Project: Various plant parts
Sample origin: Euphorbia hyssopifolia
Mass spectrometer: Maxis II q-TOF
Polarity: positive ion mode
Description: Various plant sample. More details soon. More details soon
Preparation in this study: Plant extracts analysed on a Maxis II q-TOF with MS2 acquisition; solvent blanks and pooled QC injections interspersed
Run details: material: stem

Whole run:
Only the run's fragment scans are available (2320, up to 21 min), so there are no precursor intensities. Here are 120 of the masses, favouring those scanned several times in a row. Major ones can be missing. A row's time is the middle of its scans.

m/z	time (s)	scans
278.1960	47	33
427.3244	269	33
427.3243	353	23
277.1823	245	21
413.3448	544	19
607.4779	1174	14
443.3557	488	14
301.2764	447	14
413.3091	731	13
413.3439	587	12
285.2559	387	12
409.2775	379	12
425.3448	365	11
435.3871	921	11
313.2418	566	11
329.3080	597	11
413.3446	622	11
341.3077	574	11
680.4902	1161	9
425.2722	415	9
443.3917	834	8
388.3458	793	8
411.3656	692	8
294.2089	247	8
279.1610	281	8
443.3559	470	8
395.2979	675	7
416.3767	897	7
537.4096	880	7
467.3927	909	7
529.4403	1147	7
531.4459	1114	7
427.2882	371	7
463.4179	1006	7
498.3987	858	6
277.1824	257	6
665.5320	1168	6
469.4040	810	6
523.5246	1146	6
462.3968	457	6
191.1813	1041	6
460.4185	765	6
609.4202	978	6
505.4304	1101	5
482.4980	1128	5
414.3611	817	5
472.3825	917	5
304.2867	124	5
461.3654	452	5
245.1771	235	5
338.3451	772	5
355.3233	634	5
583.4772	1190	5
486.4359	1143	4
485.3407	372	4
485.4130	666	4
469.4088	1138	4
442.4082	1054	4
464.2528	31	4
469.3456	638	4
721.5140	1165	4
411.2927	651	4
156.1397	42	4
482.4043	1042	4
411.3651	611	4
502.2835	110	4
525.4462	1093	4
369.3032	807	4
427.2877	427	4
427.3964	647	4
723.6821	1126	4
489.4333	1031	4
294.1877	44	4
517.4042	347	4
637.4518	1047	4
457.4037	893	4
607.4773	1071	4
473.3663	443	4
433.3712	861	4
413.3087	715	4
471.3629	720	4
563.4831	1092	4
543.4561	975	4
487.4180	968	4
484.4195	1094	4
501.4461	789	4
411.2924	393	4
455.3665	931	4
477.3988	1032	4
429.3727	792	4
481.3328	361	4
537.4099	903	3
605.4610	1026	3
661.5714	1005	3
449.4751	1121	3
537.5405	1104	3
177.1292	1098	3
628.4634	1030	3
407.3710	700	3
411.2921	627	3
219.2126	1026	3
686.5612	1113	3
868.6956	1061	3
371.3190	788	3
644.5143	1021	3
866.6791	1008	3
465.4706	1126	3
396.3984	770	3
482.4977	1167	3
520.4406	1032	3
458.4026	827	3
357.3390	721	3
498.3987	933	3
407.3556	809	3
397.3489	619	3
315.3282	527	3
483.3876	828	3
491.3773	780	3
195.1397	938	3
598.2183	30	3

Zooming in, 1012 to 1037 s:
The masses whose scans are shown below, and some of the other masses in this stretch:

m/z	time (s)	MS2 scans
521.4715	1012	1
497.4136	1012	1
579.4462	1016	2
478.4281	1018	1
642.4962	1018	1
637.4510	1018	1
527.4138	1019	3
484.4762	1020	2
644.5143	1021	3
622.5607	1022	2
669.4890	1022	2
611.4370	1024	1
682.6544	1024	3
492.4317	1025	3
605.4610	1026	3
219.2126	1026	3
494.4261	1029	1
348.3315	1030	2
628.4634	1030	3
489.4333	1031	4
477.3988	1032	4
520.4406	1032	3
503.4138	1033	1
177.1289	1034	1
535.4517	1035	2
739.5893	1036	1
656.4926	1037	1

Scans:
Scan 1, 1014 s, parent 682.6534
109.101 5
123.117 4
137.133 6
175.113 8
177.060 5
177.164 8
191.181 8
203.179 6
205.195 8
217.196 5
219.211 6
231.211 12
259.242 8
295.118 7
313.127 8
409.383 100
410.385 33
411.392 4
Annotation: Assigned ions: 409.383 C30H49+, 259.242 C19H31+, 231.211 C17H27+, 177.164 C13H21+. Ion C46H84NO2+, likely [M+NH4]+ of C46H80O2; structure open.

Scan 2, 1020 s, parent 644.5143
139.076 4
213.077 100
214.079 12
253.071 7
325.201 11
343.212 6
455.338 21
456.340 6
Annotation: Assigned product ions: 455.338 C26H47O6+, 213.077 C10H13O5+. Best ion formula, uncertain: C36H70NO8+.

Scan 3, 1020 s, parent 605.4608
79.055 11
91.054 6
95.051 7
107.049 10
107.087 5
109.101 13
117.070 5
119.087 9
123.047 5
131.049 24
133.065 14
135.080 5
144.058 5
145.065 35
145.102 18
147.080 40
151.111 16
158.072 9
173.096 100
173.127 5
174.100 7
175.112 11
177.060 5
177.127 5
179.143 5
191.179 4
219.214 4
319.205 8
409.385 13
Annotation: Best ion formula, uncertain: C40H61O4+.

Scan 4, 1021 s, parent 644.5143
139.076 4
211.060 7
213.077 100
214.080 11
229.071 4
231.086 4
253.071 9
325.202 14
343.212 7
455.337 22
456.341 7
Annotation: Assigned ions: 455.337 C26H47O6+, 325.202 C18H29O5+, 253.071 C12H13O6+, 213.077 C10H13O5+. Best ion formula, uncertain: C36H70NO8+.

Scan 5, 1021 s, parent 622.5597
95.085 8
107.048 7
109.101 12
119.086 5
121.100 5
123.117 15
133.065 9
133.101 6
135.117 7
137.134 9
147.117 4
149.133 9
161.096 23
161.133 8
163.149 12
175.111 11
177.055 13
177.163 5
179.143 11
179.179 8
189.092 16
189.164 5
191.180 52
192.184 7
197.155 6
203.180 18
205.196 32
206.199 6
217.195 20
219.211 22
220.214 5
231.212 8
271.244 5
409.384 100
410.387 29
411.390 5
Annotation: Ion C42H72NO2+, likely [M+NH4]+ of C42H68O2; structure open. Class: Prenol lipids.

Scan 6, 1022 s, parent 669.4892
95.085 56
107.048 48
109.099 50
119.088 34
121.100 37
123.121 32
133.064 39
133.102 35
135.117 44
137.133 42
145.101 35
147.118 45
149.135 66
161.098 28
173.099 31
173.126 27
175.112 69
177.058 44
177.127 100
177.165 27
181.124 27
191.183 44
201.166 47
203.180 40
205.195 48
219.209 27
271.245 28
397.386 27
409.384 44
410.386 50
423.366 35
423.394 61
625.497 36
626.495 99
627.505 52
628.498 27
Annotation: Fragments with one fitting formula: 145.101 C11H13+, 137.133 C10H17+, 133.102 C10H13+.

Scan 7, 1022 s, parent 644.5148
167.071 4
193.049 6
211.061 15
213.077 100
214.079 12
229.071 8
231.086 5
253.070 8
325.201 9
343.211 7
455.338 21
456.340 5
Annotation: Assigned product ions: 455.338 C26H47O6+, 211.061 C10H11O5+. Best ion formula, uncertain: C36H70NO8+.

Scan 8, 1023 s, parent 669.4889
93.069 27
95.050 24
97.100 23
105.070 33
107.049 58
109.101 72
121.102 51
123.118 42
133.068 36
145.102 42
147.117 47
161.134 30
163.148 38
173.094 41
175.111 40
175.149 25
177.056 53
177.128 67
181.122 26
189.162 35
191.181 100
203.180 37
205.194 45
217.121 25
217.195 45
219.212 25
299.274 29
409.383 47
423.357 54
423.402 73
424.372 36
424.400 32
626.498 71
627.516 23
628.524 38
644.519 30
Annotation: Fragments with one fitting formula: 109.101 C8H13+, 105.070 C8H9+.

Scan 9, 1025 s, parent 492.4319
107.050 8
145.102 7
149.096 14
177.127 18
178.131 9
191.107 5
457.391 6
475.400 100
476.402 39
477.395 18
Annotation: Precursor loses NH3 to 475.400. Fragments with one fitting formula: 149.096 C10H13O+, 107.050 C7H7O+.

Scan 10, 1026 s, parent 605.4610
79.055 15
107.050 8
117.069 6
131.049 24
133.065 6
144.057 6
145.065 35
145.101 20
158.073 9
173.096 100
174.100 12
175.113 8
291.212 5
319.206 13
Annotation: Assigned ions: 173.096 C12H13O+, 145.101 C11H13+, 145.065 C10H9O+, 131.049 C9H7O+. Best ion formula, uncertain: C40H61O4+.

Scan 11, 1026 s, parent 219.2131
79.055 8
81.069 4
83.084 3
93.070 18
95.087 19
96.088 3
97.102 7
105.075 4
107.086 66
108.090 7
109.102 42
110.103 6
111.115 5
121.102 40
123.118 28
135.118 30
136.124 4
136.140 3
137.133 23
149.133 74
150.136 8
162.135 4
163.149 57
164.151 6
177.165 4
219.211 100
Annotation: Best ion formula, uncertain: C16H27+. This scan alone may not settle the call.

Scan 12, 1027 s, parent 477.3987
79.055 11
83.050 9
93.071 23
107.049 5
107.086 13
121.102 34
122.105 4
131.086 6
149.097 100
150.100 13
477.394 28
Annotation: Best ion formula, uncertain: C30H53O4+. This scan alone may not settle the call.

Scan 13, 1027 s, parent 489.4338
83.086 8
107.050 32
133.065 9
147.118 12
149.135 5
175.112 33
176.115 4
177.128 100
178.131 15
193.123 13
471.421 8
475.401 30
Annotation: Assigned product ions: 177.128 C12H17O+, 175.112 C12H15O+, 107.050 C7H7O+. Ion C32H57O3+, likely [M+H]+ of C32H56O3; structure open.

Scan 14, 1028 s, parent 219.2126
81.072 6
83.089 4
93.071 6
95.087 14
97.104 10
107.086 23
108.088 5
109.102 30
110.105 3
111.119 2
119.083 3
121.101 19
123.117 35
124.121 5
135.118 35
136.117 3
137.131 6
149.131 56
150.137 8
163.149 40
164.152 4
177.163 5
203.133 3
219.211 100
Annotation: Best ion formula, uncertain: C16H27+. This scan alone may not settle the call.

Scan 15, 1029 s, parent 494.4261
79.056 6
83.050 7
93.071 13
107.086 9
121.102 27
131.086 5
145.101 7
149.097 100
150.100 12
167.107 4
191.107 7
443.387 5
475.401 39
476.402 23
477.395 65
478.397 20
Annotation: Precursor loses NH3 to 477.395. Fragments with one fitting formula: 149.097 C10H13O+, 145.101 C11H13+, 107.086 C8H11+, 93.071 C7H9+. Formula candidates: C30H56NO4+ 0.47.

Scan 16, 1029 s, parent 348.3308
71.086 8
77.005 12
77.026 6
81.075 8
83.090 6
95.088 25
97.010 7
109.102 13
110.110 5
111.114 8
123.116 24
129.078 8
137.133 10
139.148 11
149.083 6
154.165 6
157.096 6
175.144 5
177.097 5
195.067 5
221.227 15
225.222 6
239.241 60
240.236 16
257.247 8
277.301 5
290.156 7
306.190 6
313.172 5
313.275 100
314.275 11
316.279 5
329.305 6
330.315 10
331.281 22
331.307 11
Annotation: Fragments with one fitting formula: 139.148 C10H19+, 137.133 C10H17+, 71.086 C5H11+.

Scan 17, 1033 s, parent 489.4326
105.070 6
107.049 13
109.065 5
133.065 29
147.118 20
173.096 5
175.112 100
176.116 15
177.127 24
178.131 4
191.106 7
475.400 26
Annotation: Fragment formulas: 191.106 C12H15O2+, 177.127 C12H17O+, 175.112 C12H15O+, 133.065 C9H9O+, 107.049 C7H7O+, 105.070 C8H9+. Best ion formula, uncertain: C32H57O3+.

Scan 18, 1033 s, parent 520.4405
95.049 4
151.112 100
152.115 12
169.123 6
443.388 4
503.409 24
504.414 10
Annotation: Precursor loses NH3 to 503.409. Fragments: 503.409 C32H55O4+, 443.388 C30H51O2+, 169.123 C10H17O2+, 151.112 C10H15O+. Best ion formula, uncertain: C32H58NO4+.

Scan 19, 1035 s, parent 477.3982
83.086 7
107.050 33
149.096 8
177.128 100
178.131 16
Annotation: Assigned product ions: 177.128 C12H17O+, 149.096 C10H13O+, 107.050 C7H7O+, 83.086 C6H11+. Best ion formula, uncertain: C30H53O4+.

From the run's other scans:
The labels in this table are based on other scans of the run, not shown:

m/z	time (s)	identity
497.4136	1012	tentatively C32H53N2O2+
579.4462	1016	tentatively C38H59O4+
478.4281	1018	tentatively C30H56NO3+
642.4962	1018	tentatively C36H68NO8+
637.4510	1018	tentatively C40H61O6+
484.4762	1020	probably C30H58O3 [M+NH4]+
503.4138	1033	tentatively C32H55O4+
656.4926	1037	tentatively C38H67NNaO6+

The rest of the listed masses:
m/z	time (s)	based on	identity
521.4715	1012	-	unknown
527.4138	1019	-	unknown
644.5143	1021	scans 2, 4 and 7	tentatively C36H70NO8+
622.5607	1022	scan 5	probably C42H68O2 [M+NH4]+
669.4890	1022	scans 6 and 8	unknown
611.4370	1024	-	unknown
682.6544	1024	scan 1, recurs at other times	probably C46H80O2 [M+NH4]+ (perhaps background, or a peak's tail)
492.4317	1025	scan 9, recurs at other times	unknown (perhaps background, or a peak's tail)
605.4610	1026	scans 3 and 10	tentatively C40H61O4+
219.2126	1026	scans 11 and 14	tentatively C16H27+
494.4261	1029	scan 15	unknown
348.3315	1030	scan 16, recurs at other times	unknown (perhaps background, or a peak's tail)
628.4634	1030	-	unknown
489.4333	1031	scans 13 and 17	probably C32H56O3 [M+H]+
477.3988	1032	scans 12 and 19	tentatively C30H53O4+
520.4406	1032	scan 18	tentatively C32H58NO4+
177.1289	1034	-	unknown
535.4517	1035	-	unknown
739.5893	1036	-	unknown